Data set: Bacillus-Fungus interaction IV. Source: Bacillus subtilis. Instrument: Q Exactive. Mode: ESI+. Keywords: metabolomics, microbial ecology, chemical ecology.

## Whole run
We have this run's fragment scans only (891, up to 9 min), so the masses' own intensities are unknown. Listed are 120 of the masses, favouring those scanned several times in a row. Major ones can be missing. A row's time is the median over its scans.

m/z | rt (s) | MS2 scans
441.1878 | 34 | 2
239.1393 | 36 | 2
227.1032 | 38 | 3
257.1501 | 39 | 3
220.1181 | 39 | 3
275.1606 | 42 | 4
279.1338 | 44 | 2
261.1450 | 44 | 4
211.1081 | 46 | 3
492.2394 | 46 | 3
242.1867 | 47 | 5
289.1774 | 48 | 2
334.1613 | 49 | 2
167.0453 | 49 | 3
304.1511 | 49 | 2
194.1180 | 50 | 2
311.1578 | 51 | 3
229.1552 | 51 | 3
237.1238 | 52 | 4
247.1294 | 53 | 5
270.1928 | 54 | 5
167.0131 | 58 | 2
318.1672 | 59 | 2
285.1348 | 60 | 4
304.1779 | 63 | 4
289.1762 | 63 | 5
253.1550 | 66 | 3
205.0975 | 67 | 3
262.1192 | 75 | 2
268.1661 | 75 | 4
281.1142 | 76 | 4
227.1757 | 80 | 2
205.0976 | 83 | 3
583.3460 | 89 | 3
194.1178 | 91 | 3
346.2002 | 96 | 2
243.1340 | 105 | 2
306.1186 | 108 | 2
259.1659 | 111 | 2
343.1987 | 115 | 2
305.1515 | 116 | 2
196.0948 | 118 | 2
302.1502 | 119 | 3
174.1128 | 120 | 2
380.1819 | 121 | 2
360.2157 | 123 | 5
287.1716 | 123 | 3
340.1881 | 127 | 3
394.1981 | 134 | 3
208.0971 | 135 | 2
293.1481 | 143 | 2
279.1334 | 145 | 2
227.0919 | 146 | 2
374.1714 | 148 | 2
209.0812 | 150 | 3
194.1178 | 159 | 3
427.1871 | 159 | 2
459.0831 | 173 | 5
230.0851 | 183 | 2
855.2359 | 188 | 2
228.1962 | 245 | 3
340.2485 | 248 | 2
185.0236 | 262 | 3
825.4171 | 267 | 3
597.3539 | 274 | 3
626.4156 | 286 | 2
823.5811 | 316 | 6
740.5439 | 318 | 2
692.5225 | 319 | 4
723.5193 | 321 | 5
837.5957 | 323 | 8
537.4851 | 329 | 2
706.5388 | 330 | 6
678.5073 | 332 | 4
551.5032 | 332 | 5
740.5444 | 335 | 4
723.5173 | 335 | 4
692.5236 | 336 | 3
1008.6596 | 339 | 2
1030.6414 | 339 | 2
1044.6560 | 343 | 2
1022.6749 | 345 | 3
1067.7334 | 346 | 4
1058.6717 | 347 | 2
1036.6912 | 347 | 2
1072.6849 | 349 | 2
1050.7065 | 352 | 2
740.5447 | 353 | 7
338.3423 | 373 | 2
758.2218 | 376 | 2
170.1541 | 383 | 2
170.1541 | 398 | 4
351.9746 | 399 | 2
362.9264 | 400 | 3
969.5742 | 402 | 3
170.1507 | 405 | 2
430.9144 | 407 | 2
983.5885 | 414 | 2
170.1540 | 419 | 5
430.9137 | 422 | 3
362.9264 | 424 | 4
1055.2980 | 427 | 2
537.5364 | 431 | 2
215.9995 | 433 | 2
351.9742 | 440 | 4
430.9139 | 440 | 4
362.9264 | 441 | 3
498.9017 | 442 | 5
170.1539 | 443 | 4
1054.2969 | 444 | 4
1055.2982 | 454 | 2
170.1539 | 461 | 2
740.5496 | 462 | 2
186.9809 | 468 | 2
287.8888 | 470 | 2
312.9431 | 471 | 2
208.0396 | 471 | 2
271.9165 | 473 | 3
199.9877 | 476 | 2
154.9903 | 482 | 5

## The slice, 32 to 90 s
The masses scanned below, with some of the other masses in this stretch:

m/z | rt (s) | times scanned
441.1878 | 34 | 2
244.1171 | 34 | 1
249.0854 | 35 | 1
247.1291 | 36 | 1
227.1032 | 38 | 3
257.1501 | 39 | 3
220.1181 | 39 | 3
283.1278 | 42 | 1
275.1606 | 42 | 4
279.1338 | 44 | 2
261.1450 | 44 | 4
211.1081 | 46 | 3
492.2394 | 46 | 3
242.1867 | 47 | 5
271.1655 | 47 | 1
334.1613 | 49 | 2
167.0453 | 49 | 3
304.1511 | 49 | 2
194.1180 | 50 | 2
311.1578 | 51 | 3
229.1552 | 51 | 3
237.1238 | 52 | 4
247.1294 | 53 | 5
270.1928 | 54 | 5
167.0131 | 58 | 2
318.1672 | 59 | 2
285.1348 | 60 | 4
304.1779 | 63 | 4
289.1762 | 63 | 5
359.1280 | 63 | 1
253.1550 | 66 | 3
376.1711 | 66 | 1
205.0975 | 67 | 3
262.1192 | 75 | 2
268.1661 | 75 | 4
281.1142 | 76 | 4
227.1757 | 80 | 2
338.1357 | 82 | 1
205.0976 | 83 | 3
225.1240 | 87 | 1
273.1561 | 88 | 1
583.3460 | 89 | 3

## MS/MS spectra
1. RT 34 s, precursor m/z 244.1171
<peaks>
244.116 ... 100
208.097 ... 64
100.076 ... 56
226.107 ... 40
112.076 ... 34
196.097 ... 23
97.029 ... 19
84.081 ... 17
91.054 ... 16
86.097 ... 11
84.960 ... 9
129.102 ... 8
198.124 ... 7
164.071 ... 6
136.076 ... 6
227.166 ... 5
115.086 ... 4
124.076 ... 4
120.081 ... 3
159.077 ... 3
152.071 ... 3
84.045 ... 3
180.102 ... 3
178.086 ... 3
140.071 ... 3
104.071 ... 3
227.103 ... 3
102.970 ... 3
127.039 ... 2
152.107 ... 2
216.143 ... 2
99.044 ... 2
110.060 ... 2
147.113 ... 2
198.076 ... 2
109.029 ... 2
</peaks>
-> Precursor loses H2O to 226.107, 2 H2O to 208.097, C5H8O4 to 112.076. By mass alone: 136.076 C8H10NO+, 124.076 C7H10NO+, 115.086 C5H11N2O+, 112.076 C6H10NO+, 100.076 C5H10NO+, 97.029 C5H5O2+, 91.054 C7H7+, 86.097 C5H12N+, 84.081 C5H10N+.

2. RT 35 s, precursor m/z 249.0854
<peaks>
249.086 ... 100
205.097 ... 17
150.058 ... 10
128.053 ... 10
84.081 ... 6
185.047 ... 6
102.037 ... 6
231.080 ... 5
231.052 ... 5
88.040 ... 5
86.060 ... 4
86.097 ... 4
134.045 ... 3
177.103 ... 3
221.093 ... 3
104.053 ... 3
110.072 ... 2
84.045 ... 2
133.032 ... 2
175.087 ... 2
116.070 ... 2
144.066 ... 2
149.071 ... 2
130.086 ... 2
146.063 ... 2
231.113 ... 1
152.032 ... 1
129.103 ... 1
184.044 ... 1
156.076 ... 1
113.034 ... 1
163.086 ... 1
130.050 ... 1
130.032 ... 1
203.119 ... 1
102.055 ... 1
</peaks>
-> Ion formula C10H14N2NaO4+; adduct and structure open. This ion alone may not settle the call.

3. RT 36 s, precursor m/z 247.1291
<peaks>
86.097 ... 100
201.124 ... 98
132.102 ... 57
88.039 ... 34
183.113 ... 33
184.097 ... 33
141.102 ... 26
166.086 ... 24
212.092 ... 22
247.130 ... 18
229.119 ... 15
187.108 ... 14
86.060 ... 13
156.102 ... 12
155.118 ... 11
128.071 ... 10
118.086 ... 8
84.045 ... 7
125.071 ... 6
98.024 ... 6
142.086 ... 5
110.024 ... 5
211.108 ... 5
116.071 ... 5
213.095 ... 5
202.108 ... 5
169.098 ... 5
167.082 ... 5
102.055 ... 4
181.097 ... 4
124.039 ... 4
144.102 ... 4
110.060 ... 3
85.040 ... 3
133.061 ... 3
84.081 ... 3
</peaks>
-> Likely formula C10H18N2O5 ([M+H]+, ion C10H19N2O5+). Likely class: Carboxylic acids and derivatives.
Assigned peaks:
m/z 247.130 precursor
m/z 229.119 C10H17N2O4+
m/z 212.092 C10H14NO4+
m/z 211.108 C10H15N2O3+
m/z 202.108 C9H16NO4+
m/z 201.124 C9H17N2O3+
m/z 187.108 C8H15N2O3+
m/z 184.097 C9H14NO3+
m/z 183.113 C9H15N2O2+
m/z 181.097 C9H13N2O2+
m/z 169.098 C8H13N2O2+
m/z 167.082 C8H11N2O2+
m/z 166.086 C9H12NO2+
m/z 156.102 C8H14NO2+
m/z 155.118 C8H15N2O+
m/z 142.086 C7H12NO2+
m/z 141.102 C7H13N2O+
m/z 132.102 C6H14NO2+
m/z 128.071 C6H10NO2+
m/z 125.071 C6H9N2O+
m/z 118.086 C5H12NO2+
m/z 116.071 C5H10NO2+
m/z 110.024 C5H4NO2+
m/z 102.055 C4H8NO2+
m/z 98.024 C4H4NO2+
m/z 88.039 C3H6NO2+
m/z 86.097 C5H12N+
m/z 86.060 C4H8NO+
m/z 84.045 C4H6NO+

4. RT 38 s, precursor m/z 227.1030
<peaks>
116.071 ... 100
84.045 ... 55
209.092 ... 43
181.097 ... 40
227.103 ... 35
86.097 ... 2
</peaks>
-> C10H14N2O4, [M+H]+: PyroGlu-Pro or an isomer (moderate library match). O=C1CCC(C(=O)N2CCCC2C(=O)O)N1.
Assigned peaks:
m/z 227.103 precursor
m/z 209.092 C10H13N2O3+
m/z 181.097 C9H13N2O2+
m/z 116.071 C5H10NO2+
m/z 86.097 C5H12N+
m/z 84.045 C4H6NO+

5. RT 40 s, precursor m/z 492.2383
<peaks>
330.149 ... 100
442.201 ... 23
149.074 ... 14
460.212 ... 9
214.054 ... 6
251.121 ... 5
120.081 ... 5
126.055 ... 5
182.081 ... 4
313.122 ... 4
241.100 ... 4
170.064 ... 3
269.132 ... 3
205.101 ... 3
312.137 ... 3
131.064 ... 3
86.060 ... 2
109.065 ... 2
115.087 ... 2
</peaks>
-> Tentative formulas, best first: C21H38N3O8S+, score 0.13.

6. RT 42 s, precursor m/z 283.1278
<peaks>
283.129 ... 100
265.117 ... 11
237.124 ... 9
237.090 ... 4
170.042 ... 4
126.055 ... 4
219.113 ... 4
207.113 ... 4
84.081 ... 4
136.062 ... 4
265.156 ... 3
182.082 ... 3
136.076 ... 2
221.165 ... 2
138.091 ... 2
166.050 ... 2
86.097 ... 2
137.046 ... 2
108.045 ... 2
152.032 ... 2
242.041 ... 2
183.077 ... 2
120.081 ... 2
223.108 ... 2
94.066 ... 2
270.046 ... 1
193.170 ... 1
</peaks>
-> Precursor loses H2O to 265.117, C2H4O2 to 223.108. By mass alone: 136.076 C8H10NO+, 126.055 C6H8NO2+, 120.081 C8H10N+, 108.045 C6H6NO+, 86.097 C5H12N+, 84.081 C5H10N+.

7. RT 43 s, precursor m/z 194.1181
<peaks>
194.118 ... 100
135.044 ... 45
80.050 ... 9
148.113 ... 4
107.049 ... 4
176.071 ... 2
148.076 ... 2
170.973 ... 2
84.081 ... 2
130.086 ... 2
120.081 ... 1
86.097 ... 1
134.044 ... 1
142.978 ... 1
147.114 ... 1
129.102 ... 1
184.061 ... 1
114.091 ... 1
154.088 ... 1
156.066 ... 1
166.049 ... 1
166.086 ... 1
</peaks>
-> Likely formula C11H15NO2 ([M+H]+, ion C11H16NO2+).
Chance of each structure for C11H15NO2 [M+H]+:
0.13 2-phenyl-2-(propylamino)acetic acid, CCCNC(C(=O)O)c1ccccc1
0.07 2-phenyl-2-(trimethylazaniumyl)acetate, C[N+](C)(C)C(C(=O)[O-])c1ccccc1
0.80 not listed
Assigned peaks:
m/z 194.118 precursor
m/z 148.113 C10H14N+
m/z 148.076 C9H10NO+
m/z 135.044 C8H7O2+
m/z 107.049 C7H7O+
m/z 84.081 C5H10N+
m/z 80.050 C5H6N+

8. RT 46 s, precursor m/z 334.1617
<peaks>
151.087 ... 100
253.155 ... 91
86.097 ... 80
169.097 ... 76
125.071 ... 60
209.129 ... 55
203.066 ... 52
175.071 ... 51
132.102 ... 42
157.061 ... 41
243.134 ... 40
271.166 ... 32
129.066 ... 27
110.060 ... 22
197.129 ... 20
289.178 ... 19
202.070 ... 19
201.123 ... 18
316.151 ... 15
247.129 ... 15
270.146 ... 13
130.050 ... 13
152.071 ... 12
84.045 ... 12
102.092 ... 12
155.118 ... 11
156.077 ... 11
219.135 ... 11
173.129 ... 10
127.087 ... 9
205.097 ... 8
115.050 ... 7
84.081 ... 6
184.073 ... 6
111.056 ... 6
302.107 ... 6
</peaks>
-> Tentatively Leu-Asp-Ser, CC(C)CC(N)C(=O)NC(CC(=O)O)C(=O)NC(CO)C(=O)O or a related isomer (C13H23N3O7, [M+H]+).
Assigned peaks:
m/z 316.151 C13H22N3O6+
m/z 270.146 C12H20N3O4+
m/z 247.129 C10H19N2O5+
m/z 243.134 C11H19N2O4+
m/z 219.135 C9H19N2O4+
m/z 209.129 C11H17N2O2+
m/z 205.097 C11H13N2O2+
m/z 203.066 C7H11N2O5+
m/z 201.123 C9H17N2O3+
m/z 197.129 C10H17N2O2+
m/z 175.071 C6H11N2O4+
m/z 173.129 C8H17N2O2+
m/z 169.097 C8H13N2O2+
m/z 157.061 C6H9N2O3+
m/z 156.077 C6H10N3O2+
m/z 155.118 C8H15N2O+
m/z 152.071 C8H10NO2+
m/z 151.087 C8H11N2O+
m/z 132.102 C6H14NO2+
m/z 130.050 C5H8NO3+
m/z 129.066 C5H9N2O2+
m/z 127.087 C6H11N2O+
m/z 125.071 C6H9N2O+
m/z 115.050 C4H7N2O2+
m/z 111.056 C5H7N2O+
m/z 110.060 C6H8NO+
m/z 102.092 C5H12NO+
m/z 86.097 C5H12N+
m/z 84.081 C5H10N+
m/z 84.045 C4H6NO+

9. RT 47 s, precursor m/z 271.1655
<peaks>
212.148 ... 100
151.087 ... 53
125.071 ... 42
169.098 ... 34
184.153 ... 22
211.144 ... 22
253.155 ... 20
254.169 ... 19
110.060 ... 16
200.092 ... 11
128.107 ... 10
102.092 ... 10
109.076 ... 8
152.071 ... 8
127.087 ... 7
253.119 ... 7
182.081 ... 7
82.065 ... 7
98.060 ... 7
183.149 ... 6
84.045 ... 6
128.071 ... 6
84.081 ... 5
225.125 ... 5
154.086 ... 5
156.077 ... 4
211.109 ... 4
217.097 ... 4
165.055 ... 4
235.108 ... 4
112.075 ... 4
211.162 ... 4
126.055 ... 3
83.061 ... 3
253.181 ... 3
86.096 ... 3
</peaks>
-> Ion formula C13H23N2O4+; adduct and structure open.
Assigned peaks:
m/z 253.155 C13H21N2O3+
m/z 211.144 C11H19N2O2+
m/z 211.109 C10H15N2O3+
m/z 200.092 C9H14NO4+
m/z 183.149 C10H19N2O+
m/z 182.081 C9H12NO3+
m/z 169.098 C8H13N2O2+
m/z 154.086 C8H12NO2+
m/z 152.071 C8H10NO2+
m/z 151.087 C8H11N2O+
m/z 128.107 C7H14NO+
m/z 128.071 C6H10NO2+
m/z 127.087 C6H11N2O+
m/z 125.071 C6H9N2O+
m/z 110.060 C6H8NO+
m/z 109.076 C6H9N2+
m/z 102.092 C5H12NO+
m/z 98.060 C5H8NO+
m/z 84.081 C5H10N+
m/z 84.045 C4H6NO+
m/z 82.065 C5H8N+

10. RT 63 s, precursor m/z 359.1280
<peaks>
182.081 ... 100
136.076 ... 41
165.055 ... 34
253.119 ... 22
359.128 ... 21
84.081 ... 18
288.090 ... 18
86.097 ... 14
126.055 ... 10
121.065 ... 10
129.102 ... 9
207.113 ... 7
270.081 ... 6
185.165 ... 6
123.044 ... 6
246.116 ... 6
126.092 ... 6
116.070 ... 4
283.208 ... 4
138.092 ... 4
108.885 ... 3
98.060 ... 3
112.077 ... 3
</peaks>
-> Ion formula probably C15H23N2O6S+. This ion alone may not settle the call.
Assigned peaks:
m/z 359.128 precursor
m/z 288.090 C12H18NO5S+
m/z 270.081 C12H16NO4S+
m/z 253.119 C12H17N2O4+
m/z 246.116 C11H20NO3S+
m/z 207.113 C11H15N2O2+
m/z 182.081 C9H12NO3+
m/z 165.055 C9H9O3+
m/z 136.076 C8H10NO+
m/z 129.102 C6H13N2O+
m/z 126.092 C7H12NO+
m/z 126.055 C6H8NO2+
m/z 123.044 C7H7O2+
m/z 121.065 C8H9O+
m/z 116.070 C5H10NO2+
m/z 86.097 C5H12N+
m/z 84.081 C5H10N+

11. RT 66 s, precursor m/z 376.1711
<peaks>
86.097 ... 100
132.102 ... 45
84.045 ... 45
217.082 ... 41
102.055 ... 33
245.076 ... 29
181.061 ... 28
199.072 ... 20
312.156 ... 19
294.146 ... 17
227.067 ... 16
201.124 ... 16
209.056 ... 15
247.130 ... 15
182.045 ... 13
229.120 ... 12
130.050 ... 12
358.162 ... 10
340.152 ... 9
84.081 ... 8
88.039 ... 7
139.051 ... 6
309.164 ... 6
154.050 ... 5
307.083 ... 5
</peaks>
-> Tentatively Glu-Asp-Ile, CCC(C)C(NC(=O)C(CC(=O)O)NC(=O)C(N)CCC(=O)O)C(=O)O or a related isomer (C15H25N3O8, [M+H]+).
Chance of each structure for C15H25N3O8 [M+H]+:
0.28 Glu-Asp-Ile, CCC(C)C(NC(=O)C(CC(=O)O)NC(=O)C(N)CCC(=O)O)C(=O)O
0.05 Glu-Asp-Leu, CC(C)CC(NC(=O)C(CC(=O)O)NC(=O)C(N)CCC(=O)O)C(=O)O
0.67 not listed
Assigned peaks:
m/z 358.162 C15H24N3O7+
m/z 340.152 C15H22N3O6+
m/z 312.156 C14H22N3O5+
m/z 294.146 C14H20N3O4+
m/z 247.130 C10H19N2O5+
m/z 245.076 C9H13N2O6+
m/z 229.120 C10H17N2O4+
m/z 227.067 C9H11N2O5+
m/z 217.082 C8H13N2O5+
m/z 201.124 C9H17N2O3+
m/z 199.072 C8H11N2O4+
m/z 182.045 C8H8NO4+
m/z 181.061 C8H9N2O3+
m/z 154.050 C7H8NO3+
m/z 139.051 C6H7N2O2+
m/z 132.102 C6H14NO2+
m/z 130.050 C5H8NO3+
m/z 102.055 C4H8NO2+
m/z 88.039 C3H6NO2+
m/z 86.097 C5H12N+
m/z 84.081 C5H10N+
m/z 84.045 C4H6NO+

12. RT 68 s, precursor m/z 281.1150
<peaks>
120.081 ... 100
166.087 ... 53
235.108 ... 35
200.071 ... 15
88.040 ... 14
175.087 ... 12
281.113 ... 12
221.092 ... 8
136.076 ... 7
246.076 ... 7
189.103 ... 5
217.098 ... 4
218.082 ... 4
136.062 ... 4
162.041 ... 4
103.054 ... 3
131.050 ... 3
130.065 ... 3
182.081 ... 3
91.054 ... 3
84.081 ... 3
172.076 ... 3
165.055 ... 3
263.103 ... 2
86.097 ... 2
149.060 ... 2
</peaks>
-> Asp-Phe, NC(CC(=O)O)C(=O)NC(Cc1ccccc1)C(=O)O or a close isomer (C13H16N2O5, [M+H]+).
Assigned peaks:
m/z 281.113 precursor
m/z 246.076 C13H12NO4+
m/z 235.108 C12H15N2O3+
m/z 221.092 C11H13N2O3+
m/z 200.071 C12H10NO2+
m/z 189.103 C11H13N2O+
m/z 175.087 C10H11N2O+
m/z 166.087 C9H12NO2+
m/z 136.076 C8H10NO+
m/z 120.081 C8H10N+
m/z 88.040 C3H6NO2+

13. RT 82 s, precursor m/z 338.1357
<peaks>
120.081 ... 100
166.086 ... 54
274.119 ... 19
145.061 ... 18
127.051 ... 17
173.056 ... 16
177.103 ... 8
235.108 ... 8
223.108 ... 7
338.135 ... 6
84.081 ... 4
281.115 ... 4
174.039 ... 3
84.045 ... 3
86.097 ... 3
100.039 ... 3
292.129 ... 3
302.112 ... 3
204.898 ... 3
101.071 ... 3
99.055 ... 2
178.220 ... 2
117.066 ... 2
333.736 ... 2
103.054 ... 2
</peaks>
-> Tentatively Asp-Gly-Phe, NC(CC(=O)O)C(=O)NCC(=O)NC(Cc1ccccc1)C(=O)O or a related isomer (C15H19N3O6, [M+H]+).
Assigned peaks:
m/z 338.135 precursor
m/z 274.119 C14H16N3O3+
m/z 235.108 C12H15N2O3+
m/z 223.108 C11H15N2O3+
m/z 177.103 C10H13N2O+
m/z 173.056 C6H9N2O4+
m/z 166.086 C9H12NO2+
m/z 145.061 C5H9N2O3+
m/z 127.051 C5H7N2O2+
m/z 120.081 C8H10N+

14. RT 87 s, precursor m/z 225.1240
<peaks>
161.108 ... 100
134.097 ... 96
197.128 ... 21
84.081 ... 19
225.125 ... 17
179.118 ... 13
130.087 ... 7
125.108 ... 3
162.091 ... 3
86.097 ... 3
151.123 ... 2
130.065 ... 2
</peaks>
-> Tentatively 2-amino-6-(2-formylpyrrol-1-yl)hexanoic acid, NC(CCCCn1cccc1C=O)C(=O)O (C11H16N2O3, [M+H]+). Likely class: Carboxylic acids and derivatives.
Chance of each structure for C11H16N2O3 [M+H]+:
0.53 2-amino-6-(2-formylpyrrol-1-yl)hexanoic acid, NC(CCCCn1cccc1C=O)C(=O)O
0.47 not listed
Assigned peaks:
m/z 225.125 precursor
m/z 197.128 C10H17N2O2+
m/z 179.118 C10H15N2O+
m/z 161.108 C10H13N2+
m/z 134.097 C9H12N+
m/z 130.087 C6H12NO2+
m/z 84.081 C5H10N+

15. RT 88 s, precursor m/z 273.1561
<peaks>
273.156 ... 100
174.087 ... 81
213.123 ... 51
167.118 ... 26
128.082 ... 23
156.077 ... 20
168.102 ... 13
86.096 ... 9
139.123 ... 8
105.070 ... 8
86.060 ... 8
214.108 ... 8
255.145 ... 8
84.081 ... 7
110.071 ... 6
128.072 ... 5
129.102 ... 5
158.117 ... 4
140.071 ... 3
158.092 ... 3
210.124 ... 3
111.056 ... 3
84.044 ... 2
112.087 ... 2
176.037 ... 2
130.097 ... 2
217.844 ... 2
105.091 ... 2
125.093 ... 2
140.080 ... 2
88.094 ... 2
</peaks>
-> Likely formula C11H20N4O4 ([M+H]+, ion C11H21N4O4+). Likely class: Carboxylic acids and derivatives.
Assigned peaks:
m/z 273.156 precursor
m/z 255.145 C11H19N4O3+
m/z 214.108 C10H16NO4+
m/z 213.123 C10H17N2O3+
m/z 174.087 C6H12N3O3+
m/z 168.102 C9H14NO2+
m/z 167.118 C9H15N2O+
m/z 158.117 C8H16NO2+
m/z 156.077 C6H10N3O2+
m/z 139.123 C8H15N2+
m/z 129.102 C6H13N2O+
m/z 128.082 C5H10N3O+
m/z 128.072 C6H10NO2+
m/z 110.071 C5H8N3+
m/z 105.070 C8H9+
m/z 86.096 C5H12N+
m/z 86.060 C4H8NO+
m/z 84.081 C5H10N+

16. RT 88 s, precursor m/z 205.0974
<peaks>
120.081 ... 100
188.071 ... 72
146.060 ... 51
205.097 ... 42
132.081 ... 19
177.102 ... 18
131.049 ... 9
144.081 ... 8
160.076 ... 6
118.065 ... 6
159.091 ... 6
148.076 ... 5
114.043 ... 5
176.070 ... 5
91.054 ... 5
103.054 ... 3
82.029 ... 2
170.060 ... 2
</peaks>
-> Ion formula C11H13N2O2+; adduct and structure open.
Chance of each structure for C11H12N2O2 [M+H]+:
0.25 O=C1CNC(=O)C(Cc2ccccc2)N1
0.75 not listed
Assigned peaks:
m/z 205.097 precursor
m/z 188.071 C11H10NO2+
m/z 177.102 C10H13N2O+
m/z 176.070 C10H10NO2+
m/z 160.076 C10H10NO+
m/z 159.091 C10H11N2+
m/z 148.076 C9H10NO+
m/z 146.060 C9H8NO+
m/z 144.081 C10H10N+
m/z 132.081 C9H10N+
m/z 131.049 C9H7O+
m/z 120.081 C8H10N+
m/z 118.065 C8H8N+
m/z 91.054 C7H7+

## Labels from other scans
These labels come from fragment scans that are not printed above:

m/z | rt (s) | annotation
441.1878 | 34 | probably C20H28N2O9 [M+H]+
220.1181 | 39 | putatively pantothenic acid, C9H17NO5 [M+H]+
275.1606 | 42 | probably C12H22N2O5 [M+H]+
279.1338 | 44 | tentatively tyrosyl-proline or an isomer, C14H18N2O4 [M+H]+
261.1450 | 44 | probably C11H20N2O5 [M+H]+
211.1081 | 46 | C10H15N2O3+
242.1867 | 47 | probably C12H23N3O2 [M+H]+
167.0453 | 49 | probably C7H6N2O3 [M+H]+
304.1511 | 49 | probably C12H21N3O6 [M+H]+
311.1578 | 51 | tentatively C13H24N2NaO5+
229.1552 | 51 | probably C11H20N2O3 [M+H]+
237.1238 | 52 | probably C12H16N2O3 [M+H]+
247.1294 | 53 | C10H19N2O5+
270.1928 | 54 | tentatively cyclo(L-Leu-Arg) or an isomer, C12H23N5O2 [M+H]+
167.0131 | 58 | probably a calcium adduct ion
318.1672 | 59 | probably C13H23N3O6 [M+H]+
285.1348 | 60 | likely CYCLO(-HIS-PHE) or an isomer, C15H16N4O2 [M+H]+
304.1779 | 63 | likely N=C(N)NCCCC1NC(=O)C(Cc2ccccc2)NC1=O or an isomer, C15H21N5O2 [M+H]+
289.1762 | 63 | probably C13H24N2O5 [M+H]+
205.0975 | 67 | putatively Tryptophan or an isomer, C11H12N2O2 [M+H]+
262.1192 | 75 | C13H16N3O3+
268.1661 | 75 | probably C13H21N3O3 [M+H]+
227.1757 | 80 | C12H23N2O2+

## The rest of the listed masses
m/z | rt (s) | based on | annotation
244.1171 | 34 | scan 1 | unassigned
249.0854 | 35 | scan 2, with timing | probably [M+Na]+ of the molecule that gives 227.1032 (tentatively PyroGlu-Pro or an isomer)
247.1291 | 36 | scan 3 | probably C10H18N2O5 [M+H]+
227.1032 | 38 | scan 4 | tentatively PyroGlu-Pro or an isomer, C10H14N2O4 [M+H]+
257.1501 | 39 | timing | probably [M+H-H2O]+ of the molecule that gives 275.1606 (C12H22N2O5)
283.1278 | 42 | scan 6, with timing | probably [M+Na]+ of the molecule that gives 261.1450 (C11H20N2O5)
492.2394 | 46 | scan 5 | unassigned
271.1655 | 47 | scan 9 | C13H23N2O4+
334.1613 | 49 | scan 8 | tentatively Leu-Asp-Ser or an isomer, C13H23N3O7 [M+H]+
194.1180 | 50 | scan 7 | probably C11H15NO2 [M+H]+
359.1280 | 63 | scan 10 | tentatively C15H23N2O6S+
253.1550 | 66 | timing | probably [M+H-2H2O]+ of the molecule that gives 289.1762 (C13H24N2O5)
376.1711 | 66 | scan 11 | tentatively Glu-Asp-Ile or an isomer, C15H25N3O8 [M+H]+
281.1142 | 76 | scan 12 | Asp-Phe or an isomer, C13H16N2O5 [M+H]+
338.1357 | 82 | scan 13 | tentatively Asp-Gly-Phe or an isomer, C15H19N3O6 [M+H]+
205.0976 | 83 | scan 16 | C11H13N2O2+
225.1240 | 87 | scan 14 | tentatively 2-amino-6-(2-formylpyrrol-1-yl)hexanoic acid, C11H16N2O3 [M+H]+
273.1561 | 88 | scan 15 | probably C11H20N4O4 [M+H]+
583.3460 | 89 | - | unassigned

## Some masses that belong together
- At 38 s, 2 masses probably come from one molecule, tentatively PyroGlu-Pro or an isomer (C10H14N2O4): 227.1032 [M+H]+ and 249.0854 [M+Na]+.
- At 42 s, 2 masses probably come from one molecule, C12H22N2O5: 275.1606 [M+H]+ and 257.1501 [M+H-H2O]+.
- At 44 s, 2 masses probably come from one molecule, C11H20N2O5: 261.1450 [M+H]+ and 283.1278 [M+Na]+.
- At 63 s, 2 masses probably come from one molecule, C13H24N2O5: 289.1762 [M+H]+ and 253.1550 [M+H-2H2O]+.